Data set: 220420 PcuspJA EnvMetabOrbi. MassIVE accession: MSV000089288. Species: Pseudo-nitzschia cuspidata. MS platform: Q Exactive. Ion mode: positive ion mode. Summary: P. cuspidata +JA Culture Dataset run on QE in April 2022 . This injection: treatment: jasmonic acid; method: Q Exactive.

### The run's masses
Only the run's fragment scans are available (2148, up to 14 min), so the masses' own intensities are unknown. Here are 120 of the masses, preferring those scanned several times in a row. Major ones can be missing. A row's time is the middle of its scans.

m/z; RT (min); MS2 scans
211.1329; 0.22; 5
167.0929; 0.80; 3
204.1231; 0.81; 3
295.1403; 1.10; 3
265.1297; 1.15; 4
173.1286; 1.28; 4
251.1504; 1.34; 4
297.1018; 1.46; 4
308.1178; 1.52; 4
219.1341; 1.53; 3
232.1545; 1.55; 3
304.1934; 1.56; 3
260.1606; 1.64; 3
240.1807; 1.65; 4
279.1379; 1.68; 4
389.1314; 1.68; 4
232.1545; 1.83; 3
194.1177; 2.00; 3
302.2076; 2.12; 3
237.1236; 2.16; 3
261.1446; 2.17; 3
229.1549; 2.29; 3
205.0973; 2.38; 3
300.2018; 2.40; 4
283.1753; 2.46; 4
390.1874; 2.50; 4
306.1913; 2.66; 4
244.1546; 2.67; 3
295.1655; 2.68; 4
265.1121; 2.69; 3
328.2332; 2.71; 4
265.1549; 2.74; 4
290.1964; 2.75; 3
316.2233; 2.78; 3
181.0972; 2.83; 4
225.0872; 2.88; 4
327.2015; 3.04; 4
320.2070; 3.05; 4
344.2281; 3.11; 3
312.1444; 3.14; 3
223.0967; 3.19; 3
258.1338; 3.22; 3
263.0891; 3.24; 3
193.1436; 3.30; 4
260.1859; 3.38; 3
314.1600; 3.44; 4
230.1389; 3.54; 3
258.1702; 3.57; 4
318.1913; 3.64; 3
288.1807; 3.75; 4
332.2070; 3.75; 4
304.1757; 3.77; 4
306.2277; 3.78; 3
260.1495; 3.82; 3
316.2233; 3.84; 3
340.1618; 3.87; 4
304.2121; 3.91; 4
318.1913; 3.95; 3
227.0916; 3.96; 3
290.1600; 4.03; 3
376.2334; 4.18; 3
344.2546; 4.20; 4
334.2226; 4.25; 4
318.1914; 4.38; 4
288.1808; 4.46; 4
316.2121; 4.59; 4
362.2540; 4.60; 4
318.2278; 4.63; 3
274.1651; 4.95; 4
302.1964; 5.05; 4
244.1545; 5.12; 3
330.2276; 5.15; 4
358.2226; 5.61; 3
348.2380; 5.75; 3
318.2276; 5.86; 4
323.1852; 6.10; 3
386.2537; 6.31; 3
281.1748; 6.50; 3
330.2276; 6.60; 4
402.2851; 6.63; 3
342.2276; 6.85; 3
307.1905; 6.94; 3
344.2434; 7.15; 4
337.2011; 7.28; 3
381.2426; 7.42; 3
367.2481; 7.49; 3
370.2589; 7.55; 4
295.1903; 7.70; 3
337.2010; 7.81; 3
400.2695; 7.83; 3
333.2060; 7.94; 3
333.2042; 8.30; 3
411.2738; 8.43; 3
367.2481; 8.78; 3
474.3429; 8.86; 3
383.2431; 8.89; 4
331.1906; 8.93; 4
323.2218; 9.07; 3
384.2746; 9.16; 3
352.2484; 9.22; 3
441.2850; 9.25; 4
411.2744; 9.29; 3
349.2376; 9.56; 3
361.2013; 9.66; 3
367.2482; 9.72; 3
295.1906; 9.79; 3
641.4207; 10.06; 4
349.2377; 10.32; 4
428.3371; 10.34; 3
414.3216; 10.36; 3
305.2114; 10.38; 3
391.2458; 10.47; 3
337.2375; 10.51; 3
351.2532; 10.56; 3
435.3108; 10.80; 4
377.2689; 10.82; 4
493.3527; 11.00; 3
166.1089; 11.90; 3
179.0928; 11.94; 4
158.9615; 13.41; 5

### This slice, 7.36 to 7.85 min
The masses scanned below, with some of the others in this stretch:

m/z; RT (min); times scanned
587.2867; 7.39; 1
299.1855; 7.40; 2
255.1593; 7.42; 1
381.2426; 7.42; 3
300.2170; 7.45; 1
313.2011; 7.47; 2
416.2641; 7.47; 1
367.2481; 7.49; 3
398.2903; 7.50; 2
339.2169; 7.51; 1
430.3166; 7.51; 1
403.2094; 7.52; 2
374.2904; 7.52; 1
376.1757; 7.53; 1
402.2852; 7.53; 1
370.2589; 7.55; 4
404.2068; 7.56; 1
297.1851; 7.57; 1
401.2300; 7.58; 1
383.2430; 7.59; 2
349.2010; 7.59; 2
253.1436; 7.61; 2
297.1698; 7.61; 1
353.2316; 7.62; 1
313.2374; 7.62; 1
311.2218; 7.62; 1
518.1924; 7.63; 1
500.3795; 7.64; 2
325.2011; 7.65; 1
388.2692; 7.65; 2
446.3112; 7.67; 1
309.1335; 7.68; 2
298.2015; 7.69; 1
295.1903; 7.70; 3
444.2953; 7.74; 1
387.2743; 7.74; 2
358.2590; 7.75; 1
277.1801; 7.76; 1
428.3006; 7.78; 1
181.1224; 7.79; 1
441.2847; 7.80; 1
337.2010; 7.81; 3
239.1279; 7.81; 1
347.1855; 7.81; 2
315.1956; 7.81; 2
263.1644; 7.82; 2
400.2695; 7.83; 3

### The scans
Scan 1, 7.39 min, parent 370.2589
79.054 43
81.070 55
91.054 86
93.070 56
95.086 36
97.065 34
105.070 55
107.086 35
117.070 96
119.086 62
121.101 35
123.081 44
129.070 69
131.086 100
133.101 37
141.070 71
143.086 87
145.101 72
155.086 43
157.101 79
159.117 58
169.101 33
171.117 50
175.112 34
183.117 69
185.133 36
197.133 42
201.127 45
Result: Ion formula C20H36NO5+; adduct and structure open.
Peak assignments: 79.054: C6H7+; 81.070: C6H9+; 91.054: C7H7+; 93.070: C7H9+; 95.086: C7H11+; 97.065: C6H9O+; 105.070: C8H9+; 107.086: C8H11+; 117.070: C9H9+; 119.086: C9H11+; 129.070: C10H9+; 131.086: C10H11+; 141.070: C11H9+; 143.086: C11H11+; 145.101: C11H13+; 155.086: C12H11+; 157.101: C12H13+; 159.117: C12H15+; 169.101: C13H13+; 171.117: C13H15+; 175.112: C12H15O+; 183.117: C14H15+; 185.133: C14H17+; 197.133: C15H17+; 201.127: C14H17O+

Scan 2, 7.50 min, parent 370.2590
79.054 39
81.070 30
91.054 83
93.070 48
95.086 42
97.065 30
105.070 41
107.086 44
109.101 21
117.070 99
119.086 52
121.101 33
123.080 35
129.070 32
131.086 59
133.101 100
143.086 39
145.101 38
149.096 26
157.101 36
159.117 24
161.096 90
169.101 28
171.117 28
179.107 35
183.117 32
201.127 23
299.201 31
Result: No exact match. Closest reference: 7-hydroxy-1,4a-dimethyl-9-oxo-7-propan-2-yl-2,3,4,4b,5,6,10,10a-octahydrophenanthrene-1-carboxylic acid, CC(C)C1(O)C=C2C(=O)CC3C(C)(C(=O)O)CCCC3(C)C2CC1 ([M+NH4]+ 352.2482), shifted by +18.0106 (+H2O). 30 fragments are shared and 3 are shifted. Ion formula C20H36NO5+. The link is tentative.
Peak assignments: 79.054: C6H7+; 81.070: C6H9+; 91.054: C7H7+; 93.070: C7H9+; 95.086: C7H11+; 97.065: C6H9O+; 105.070: C8H9+; 107.086: C8H11+; 109.101: C8H13+; 117.070: C9H9+; 119.086: C9H11+; 129.070: C10H9+; 131.086: C10H11+; 143.086: C11H11+; 145.101: C11H13+; 149.096: C10H13O+; 157.101: C12H13+; 159.117: C12H15+; 161.096: C11H13O+; 169.101: C13H13+; 171.117: C13H15+; 183.117: C14H15+; 201.127: C14H17O+

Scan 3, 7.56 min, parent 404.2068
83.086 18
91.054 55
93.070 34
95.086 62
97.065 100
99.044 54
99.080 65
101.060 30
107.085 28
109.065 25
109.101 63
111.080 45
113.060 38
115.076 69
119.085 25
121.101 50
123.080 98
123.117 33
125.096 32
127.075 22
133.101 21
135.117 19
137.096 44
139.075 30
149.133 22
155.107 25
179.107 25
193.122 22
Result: Formula candidates: C22H30NO6+ 0.86. If C22H30NO6+: assigned product ions: 193.122 C12H17O2+, 179.107 C11H15O2+, 155.107 C9H15O2+, 149.133 C11H17+, 139.075 C8H11O2+, 135.117 C10H15+, 127.075 C7H11O2+, 125.096 C8H13O+, 123.117 C9H15+, 119.085 C9H11+, 115.076 C6H11O2+, 113.060 C6H9O2+, 111.080 C7H11O+, 109.101 C8H13+, 109.065 C7H9O+, 107.085 C8H11+, 101.060 C5H9O2+, 99.080 C6H11O+, 99.044 C5H7O2+, 97.065 C6H9O+, 95.086 C7H11+, 93.070 C7H9+, 91.054 C7H7+, 83.086 C6H11+. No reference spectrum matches.

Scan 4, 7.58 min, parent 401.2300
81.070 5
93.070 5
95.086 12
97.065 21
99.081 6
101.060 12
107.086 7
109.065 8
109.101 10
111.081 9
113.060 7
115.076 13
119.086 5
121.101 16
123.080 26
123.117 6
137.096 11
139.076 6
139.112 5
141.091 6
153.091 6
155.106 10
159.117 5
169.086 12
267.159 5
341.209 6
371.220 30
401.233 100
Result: Precursor loses CH2O to 371.220, C2H4O2 to 341.209. By mass alone: 169.086 C9H13O3+, 159.117 C12H15+, 155.106 C9H15O2+, 153.091 C9H13O2+, 141.091 C8H13O2+, 139.112 C9H15O+, 139.076 C8H11O2+, 123.117 C9H15+, 119.086 C9H11+, 115.076 C6H11O2+, 113.060 C6H9O2+, 111.081 C7H11O+, 109.101 C8H13+, 109.065 C7H9O+, 107.086 C8H11+, 101.060 C5H9O2+, 99.081 C6H11O+, 97.065 C6H9O+, 95.086 C7H11+, 93.070 C7H9+, 81.070 C6H9+. Formula candidates: C22H32F3O3+ 0.24; C22H34NaO5+ 0.10. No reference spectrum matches.

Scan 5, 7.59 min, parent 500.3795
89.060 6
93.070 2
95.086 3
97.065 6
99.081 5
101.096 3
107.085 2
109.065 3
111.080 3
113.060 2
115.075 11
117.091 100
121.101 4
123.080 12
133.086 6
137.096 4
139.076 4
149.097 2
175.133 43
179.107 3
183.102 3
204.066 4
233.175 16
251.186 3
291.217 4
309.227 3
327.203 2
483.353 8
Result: [M+NH4]+ of C24H50O9, probably PPG (8), CC(O)COC(C)COC(C)COC(C)COC(C)COC(C)COC(C)COC(C)CO. Class: Organooxygen compounds.
Peak assignments: 89.060: C4H9O2+ (piece *COC(C)CO); 97.065: C6H9O+; 99.081: C6H11O+; 115.075: C6H11O2+; 117.091: C6H13O2+; 175.133: C9H19O3+; 233.175: C12H25O4+; 483.353: C24H51O9+
Structure candidates for C24H50O9 [M+NH4]+, most likely first: PPG (8), CC(O)COC(C)COC(C)COC(C)COC(C)COC(C)COC(C)COC(C)CO: 0.74; OCCCOCCCOCCCOCCCOCCCOCCCOCCCOCCCO: 0.05; CC(O)COC(C)COC(C)COC(C)COCC(C)OCC(C)OCC(C)OCC(C)O: 0.04; not listed: 0.17

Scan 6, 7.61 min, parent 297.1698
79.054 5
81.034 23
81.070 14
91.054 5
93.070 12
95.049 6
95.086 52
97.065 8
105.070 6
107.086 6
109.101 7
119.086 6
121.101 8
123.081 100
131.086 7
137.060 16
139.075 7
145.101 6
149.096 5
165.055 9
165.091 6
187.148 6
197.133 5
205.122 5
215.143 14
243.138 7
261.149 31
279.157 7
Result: Ion C16H25O5+, likely [M+H]+ of C16H24O5; structure open.
Peak assignments: 79.054: C6H7+; 81.034: C5H5O+; 81.070: C6H9+; 91.054: C7H7+; 93.070: C7H9+; 95.049: C6H7O+; 95.086: C7H11+; 97.065: C6H9O+; 105.070: C8H9+; 107.086: C8H11+; 109.101: C8H13+; 119.086: C9H11+; 131.086: C10H11+; 137.060: C8H9O2+; 139.075: C8H11O2+; 145.101: C11H13+; 149.096: C10H13O+; 165.055: C9H9O3+; 165.091: C10H13O2+; 187.148: C14H19+; 197.133: C15H17+; 205.122: C13H17O2+; 215.143: C15H19O+; 243.138: C16H19O2+; 261.149: C16H21O3+

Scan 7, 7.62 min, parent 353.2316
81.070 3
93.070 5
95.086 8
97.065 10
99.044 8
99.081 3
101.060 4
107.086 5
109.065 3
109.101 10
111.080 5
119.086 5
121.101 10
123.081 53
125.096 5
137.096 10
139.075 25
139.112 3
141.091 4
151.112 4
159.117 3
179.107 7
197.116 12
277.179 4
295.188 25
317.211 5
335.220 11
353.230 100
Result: By mass alone: 159.117 C12H15+, 151.112 C10H15O+, 141.091 C8H13O2+, 139.112 C9H15O+, 139.075 C8H11O2+, 125.096 C8H13O+, 119.086 C9H11+, 111.080 C7H11O+, 109.101 C8H13+, 109.065 C7H9O+, 107.086 C8H11+, 101.060 C5H9O2+, 99.081 C6H11O+, 99.044 C5H7O2+, 97.065 C6H9O+, 95.086 C7H11+, 93.070 C7H9+, 81.070 C6H9+. Formula: undetermined. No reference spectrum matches.

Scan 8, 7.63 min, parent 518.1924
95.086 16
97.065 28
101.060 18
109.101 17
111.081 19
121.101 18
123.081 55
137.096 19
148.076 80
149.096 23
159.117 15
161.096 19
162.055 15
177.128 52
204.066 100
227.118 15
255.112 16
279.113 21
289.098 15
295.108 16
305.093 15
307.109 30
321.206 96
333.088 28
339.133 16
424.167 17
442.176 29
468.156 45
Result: By mass alone: 159.117 C12H15+, 149.096 C10H13O+, 111.081 C7H11O+, 109.101 C8H13+, 101.060 C5H9O2+, 97.065 C6H9O+, 95.086 C7H11+. Formula: undetermined. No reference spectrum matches.

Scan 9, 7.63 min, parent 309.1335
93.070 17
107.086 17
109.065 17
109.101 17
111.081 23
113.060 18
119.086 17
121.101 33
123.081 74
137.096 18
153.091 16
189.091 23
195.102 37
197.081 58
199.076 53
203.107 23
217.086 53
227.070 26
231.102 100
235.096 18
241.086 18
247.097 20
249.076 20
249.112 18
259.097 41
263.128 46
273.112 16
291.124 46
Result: Ion C16H21O6+, likely [M+H]+ of C16H20O6; structure open.
Peak assignments: 93.070: C7H9+; 107.086: C8H11+; 109.065: C7H9O+; 109.101: C8H13+; 111.081: C7H11O+; 113.060: C6H9O2+; 119.086: C9H11+; 153.091: C9H13O2+; 189.091: C12H13O2+; 195.102: C11H15O3+; 197.081: C10H13O4+; 199.076: C13H11O2+; 203.107: C13H15O2+; 217.086: C13H13O3+; 227.070: C14H11O3+; 231.102: C14H15O3+; 235.096: C13H15O4+; 241.086: C15H13O3+; 247.097: C14H15O4+; 249.076: C13H13O5+; 249.112: C14H17O4+; 259.097: C15H15O4+; 263.128: C15H19O4+; 273.112: C16H17O4+; 291.124: C16H19O5+
Structure candidates for C16H20O6 [M+H]+, most likely first: COC1=C(OC)C(=O)C(CC=C(C)CCC(=O)O)=C(C)C1=O: 0.10; COC1=C(OC)C(=O)C(CCC2(C)CCC(=O)O2)=C(C)C1=O: 0.07; COCC12C(=O)C(OC)=CC(=O)C1CC=C(C)C2CC(=O)O: 0.05; not listed: 0.78

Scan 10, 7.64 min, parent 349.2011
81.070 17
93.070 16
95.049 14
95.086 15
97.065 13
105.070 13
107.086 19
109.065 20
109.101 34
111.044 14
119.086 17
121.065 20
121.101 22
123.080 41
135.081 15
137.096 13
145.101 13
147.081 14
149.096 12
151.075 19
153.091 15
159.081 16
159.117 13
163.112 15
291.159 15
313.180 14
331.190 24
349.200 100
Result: Ion formula C20H29O5+; adduct and structure open.
Peak assignments: 81.070: C6H9+; 93.070: C7H9+; 95.049: C6H7O+; 95.086: C7H11+; 97.065: C6H9O+; 105.070: C8H9+; 107.086: C8H11+; 109.065: C7H9O+; 109.101: C8H13+; 111.044: C6H7O2+; 119.086: C9H11+; 121.065: C8H9O+; 135.081: C9H11O+; 145.101: C11H13+; 147.081: C10H11O+; 149.096: C10H13O+; 151.075: C9H11O2+; 153.091: C9H13O2+; 159.081: C11H11O+; 159.117: C12H15+; 163.112: C11H15O+; 291.159: C17H23O4+; 313.180: C20H25O3+; 331.190: C20H27O4+; 349.200: C20H29O5+ (precursor)

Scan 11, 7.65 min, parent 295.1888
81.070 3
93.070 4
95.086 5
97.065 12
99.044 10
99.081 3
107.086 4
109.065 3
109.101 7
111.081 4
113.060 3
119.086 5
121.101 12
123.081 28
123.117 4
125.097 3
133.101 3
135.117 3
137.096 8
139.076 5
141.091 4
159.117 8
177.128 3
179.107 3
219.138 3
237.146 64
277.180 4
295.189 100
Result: By mass alone: 159.117 C12H15+, 141.091 C8H13O2+, 139.076 C8H11O2+, 123.117 C9H15+, 119.086 C9H11+, 111.081 C7H11O+, 109.101 C8H13+, 109.065 C7H9O+, 107.086 C8H11+, 99.044 C5H7O2+, 97.065 C6H9O+, 95.086 C7H11+, 93.070 C7H9+. Formula: undetermined. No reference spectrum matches.

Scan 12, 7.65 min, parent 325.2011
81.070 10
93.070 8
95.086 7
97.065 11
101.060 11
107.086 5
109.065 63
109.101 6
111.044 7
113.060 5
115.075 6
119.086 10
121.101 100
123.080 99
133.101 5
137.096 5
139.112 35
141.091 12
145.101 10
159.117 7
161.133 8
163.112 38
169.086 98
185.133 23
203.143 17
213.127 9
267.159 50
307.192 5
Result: Ion formula C18H29O5+; adduct and structure open.
Peak assignments: 81.070: C6H9+; 93.070: C7H9+; 95.086: C7H11+; 97.065: C6H9O+; 101.060: C5H9O2+; 107.086: C8H11+; 109.065: C7H9O+; 109.101: C8H13+; 111.044: C6H7O2+; 113.060: C6H9O2+; 115.075: C6H11O2+; 119.086: C9H11+; 139.112: C9H15O+; 141.091: C8H13O2+; 145.101: C11H13+; 159.117: C12H15+; 161.133: C12H17+; 163.112: C11H15O+; 169.086: C9H13O3+; 203.143: C14H19O+; 213.127: C15H17O+; 267.159: C15H23O4+; 307.192: C18H27O4+

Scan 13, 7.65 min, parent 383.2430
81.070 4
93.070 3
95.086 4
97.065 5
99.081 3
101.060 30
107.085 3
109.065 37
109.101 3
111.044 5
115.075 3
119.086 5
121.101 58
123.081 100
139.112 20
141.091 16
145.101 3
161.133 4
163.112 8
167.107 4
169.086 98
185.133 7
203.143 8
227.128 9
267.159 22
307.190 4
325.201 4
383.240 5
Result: Ion formula C21H35O6+; adduct and structure open.
Peak assignments: 81.070: C6H9+; 97.065: C6H9O+; 101.060: C5H9O2+; 109.065: C7H9O+; 111.044: C6H7O2+; 119.086: C9H11+; 139.112: C9H15O+; 141.091: C8H13O2+; 161.133: C12H17+; 163.112: C11H15O+; 167.107: C10H15O2+; 169.086: C9H13O3+; 185.133: C14H17+; 203.143: C14H19O+; 227.128: C12H19O4+; 267.159: C15H23O4+; 383.240: C21H35O6+ (precursor)

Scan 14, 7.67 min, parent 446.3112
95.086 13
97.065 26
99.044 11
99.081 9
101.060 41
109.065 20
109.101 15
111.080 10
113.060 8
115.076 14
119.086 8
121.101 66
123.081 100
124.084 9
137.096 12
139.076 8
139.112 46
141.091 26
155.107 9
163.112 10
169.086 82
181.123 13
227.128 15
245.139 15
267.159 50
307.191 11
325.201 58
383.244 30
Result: By mass alone: 169.086 C9H13O3+, 163.112 C11H15O+, 155.107 C9H15O2+, 141.091 C8H13O2+, 139.112 C9H15O+, 139.076 C8H11O2+, 119.086 C9H11+, 115.076 C6H11O2+, 113.060 C6H9O2+, 111.080 C7H11O+, 109.101 C8H13+, 109.065 C7H9O+, 101.060 C5H9O2+, 99.081 C6H11O+, 99.044 C5H7O2+, 97.065 C6H9O+, 95.086 C7H11+. Formula candidates: C23H44NO7+ 0.43. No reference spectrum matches.

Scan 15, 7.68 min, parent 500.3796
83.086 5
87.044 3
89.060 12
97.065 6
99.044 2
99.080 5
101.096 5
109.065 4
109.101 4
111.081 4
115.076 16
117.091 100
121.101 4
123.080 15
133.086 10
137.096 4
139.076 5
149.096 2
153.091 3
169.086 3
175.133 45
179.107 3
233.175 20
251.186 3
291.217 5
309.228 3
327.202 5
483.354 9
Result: [M+NH4]+ of C24H50O9, probably PPG (8), CC(O)COC(C)COC(C)COC(C)COC(C)COC(C)COC(C)COC(C)CO.
Peak assignments: 83.086: C6H11+; 89.060: C4H9O2+ (piece *COC(C)CO); 97.065: C6H9O+; 99.080: C6H11O+; 101.096: C6H13O+; 115.076: C6H11O2+; 117.091: C6H13O2+; 139.076: C8H11O2+; 175.133: C9H19O3+; 233.175: C12H25O4+; 327.202: C14H31O8+; 483.354: C24H51O9+
Structure candidates for C24H50O9 [M+NH4]+, most likely first: PPG (8), CC(O)COC(C)COC(C)COC(C)COC(C)COC(C)COC(C)COC(C)CO: 0.73; OCCCOCCCOCCCOCCCOCCCOCCCOCCCOCCCO: 0.05; CC(O)COC(C)COC(C)COC(C)COCC(C)OCC(C)OCC(C)OCC(C)O: 0.04; not listed: 0.18

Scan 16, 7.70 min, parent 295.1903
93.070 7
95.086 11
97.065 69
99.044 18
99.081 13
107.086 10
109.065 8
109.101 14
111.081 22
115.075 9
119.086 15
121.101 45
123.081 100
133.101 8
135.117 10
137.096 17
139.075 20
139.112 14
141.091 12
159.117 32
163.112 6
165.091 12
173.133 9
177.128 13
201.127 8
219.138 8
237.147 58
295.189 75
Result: By mass alone: 173.133 C13H17+, 165.091 C10H13O2+, 163.112 C11H15O+, 159.117 C12H15+, 141.091 C8H13O2+, 139.112 C9H15O+, 139.075 C8H11O2+, 135.117 C10H15+, 119.086 C9H11+, 115.075 C6H11O2+, 111.081 C7H11O+, 109.101 C8H13+, 109.065 C7H9O+, 107.086 C8H11+, 99.081 C6H11O+, 99.044 C5H7O2+, 97.065 C6H9O+, 95.086 C7H11+, 93.070 C7H9+. Formula: undetermined. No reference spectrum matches.

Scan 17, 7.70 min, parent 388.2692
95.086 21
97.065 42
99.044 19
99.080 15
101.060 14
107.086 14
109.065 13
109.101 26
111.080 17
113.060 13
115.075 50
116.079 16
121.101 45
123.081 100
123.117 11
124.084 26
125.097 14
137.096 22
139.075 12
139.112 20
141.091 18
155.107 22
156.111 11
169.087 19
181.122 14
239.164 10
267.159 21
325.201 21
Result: Ion C20H38NO6+, likely [M+NH4]+ of C20H34O6; structure open. A better scan would help confirm this.
Peak assignments: 95.086: C7H11+; 97.065: C6H9O+; 99.044: C5H7O2+; 99.080: C6H11O+; 101.060: C5H9O2+; 107.086: C8H11+; 109.065: C7H9O+; 109.101: C8H13+; 111.080: C7H11O+; 113.060: C6H9O2+; 115.075: C6H11O2+; 123.117: C9H15+; 125.097: C8H13O+; 139.075: C8H11O2+; 139.112: C9H15O+; 141.091: C8H13O2+; 155.107: C9H15O2+; 169.087: C9H13O3+; 181.122: C11H17O2+; 239.164: C14H23O3+; 325.201: C18H29O5+

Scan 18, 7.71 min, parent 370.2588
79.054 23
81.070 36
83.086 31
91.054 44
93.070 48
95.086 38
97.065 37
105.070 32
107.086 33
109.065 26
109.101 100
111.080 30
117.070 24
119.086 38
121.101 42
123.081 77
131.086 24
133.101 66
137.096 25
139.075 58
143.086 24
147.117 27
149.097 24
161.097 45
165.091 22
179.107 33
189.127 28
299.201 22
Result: Ion C20H36NO5+, likely [M+NH4]+ of C20H32O5; structure open.
Peak assignments: 79.054: C6H7+; 81.070: C6H9+; 83.086: C6H11+; 91.054: C7H7+; 93.070: C7H9+; 95.086: C7H11+; 97.065: C6H9O+; 105.070: C8H9+; 107.086: C8H11+; 109.065: C7H9O+; 109.101: C8H13+; 111.080: C7H11O+; 117.070: C9H9+; 119.086: C9H11+; 131.086: C10H11+; 139.075: C8H11O2+; 143.086: C11H11+; 147.117: C11H15+; 149.097: C10H13O+; 161.097: C11H13O+; 165.091: C10H13O2+; 179.107: C11H15O2+; 189.127: C13H17O+; 299.201: C20H27O2+
Structure candidates for C20H32O5 [M+NH4]+, most likely first: CCCCCC=CC=CC1CC(C(O)CC=CCCCC(=O)O)OO1: 0.08; not listed: 0.92

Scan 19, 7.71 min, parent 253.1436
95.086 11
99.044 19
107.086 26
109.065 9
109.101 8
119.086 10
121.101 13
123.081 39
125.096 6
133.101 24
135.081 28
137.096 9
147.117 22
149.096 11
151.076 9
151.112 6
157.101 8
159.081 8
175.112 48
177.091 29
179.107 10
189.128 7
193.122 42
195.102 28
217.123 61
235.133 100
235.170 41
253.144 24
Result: Ion formula C14H21O4+; adduct and structure open.
Peak assignments: 95.086: C7H11+; 99.044: C5H7O2+; 107.086: C8H11+; 109.065: C7H9O+; 109.101: C8H13+; 119.086: C9H11+; 125.096: C8H13O+; 135.081: C9H11O+; 147.117: C11H15+; 149.096: C10H13O+; 151.076: C9H11O2+; 151.112: C10H15O+; 157.101: C12H13+; 159.081: C11H11O+; 175.112: C12H15O+; 177.091: C11H13O2+; 179.107: C11H15O2+; 189.128: C13H17O+; 193.122: C12H17O2+; 195.102: C11H15O3+; 217.123: C14H17O2+; 235.133: C14H19O3+; 253.144: C14H21O4+ (precursor)

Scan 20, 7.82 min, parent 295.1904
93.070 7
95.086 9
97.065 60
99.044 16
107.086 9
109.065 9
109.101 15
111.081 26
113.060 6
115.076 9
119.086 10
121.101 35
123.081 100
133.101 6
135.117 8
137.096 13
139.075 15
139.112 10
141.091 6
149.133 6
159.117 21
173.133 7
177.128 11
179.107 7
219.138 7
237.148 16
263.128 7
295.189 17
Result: Ion formula C17H27O4+; adduct and structure open.
Peak assignments: 93.070: C7H9+; 95.086: C7H11+; 97.065: C6H9O+; 99.044: C5H7O2+; 107.086: C8H11+; 109.065: C7H9O+; 109.101: C8H13+; 111.081: C7H11O+; 113.060: C6H9O2+; 115.076: C6H11O2+; 119.086: C9H11+; 135.117: C10H15+; 139.075: C8H11O2+; 139.112: C9H15O+; 141.091: C8H13O2+; 149.133: C11H17+; 159.117: C12H15+; 173.133: C13H17+; 177.128: C12H17O+; 179.107: C11H15O2+; 219.138: C14H19O2+; 295.189: C17H27O4+ (precursor)

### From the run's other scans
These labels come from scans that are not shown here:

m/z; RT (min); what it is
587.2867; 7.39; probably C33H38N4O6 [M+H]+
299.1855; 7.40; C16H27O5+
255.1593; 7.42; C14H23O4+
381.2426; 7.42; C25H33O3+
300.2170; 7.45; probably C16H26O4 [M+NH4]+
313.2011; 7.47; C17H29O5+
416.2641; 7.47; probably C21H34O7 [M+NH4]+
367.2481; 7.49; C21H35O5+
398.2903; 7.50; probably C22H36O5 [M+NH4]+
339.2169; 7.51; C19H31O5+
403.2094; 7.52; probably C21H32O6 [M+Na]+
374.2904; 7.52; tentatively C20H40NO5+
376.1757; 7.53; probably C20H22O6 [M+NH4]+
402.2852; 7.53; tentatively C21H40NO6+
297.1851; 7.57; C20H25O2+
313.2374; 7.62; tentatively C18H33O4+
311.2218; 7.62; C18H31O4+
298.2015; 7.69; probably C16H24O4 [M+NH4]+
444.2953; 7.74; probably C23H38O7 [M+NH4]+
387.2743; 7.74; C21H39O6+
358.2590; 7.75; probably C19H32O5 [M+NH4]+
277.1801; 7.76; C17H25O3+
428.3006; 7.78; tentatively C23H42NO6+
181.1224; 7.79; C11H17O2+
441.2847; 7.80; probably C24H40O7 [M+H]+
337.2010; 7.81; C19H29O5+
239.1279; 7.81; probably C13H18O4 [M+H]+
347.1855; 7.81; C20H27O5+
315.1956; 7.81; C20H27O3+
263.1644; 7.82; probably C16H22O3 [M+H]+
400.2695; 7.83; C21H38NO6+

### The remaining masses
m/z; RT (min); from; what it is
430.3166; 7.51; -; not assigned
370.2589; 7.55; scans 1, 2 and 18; probably C20H32O5 [M+NH4]+
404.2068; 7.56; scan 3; not assigned
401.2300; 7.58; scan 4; not assigned
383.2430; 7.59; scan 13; C21H35O6+
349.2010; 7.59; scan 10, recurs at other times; C20H29O5+ (perhaps background, or a peak's tail)
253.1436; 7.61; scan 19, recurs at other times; C14H21O4+ (perhaps background, or a peak's tail)
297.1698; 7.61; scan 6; probably C16H24O5 [M+H]+
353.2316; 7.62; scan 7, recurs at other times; not assigned (perhaps background, or a peak's tail)
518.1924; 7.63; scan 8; not assigned
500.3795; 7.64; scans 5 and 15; likely PPG (8), C24H50O9 [M+NH4]+, usually a lab contaminant
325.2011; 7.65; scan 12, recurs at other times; C18H29O5+ (perhaps background, or a peak's tail)
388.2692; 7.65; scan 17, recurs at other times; probably C20H34O6 [M+NH4]+ (perhaps background, or a peak's tail)
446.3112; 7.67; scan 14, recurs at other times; not assigned (perhaps background, or a peak's tail)
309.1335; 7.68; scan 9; probably C16H20O6 [M+H]+
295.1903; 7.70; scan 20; C17H27O4+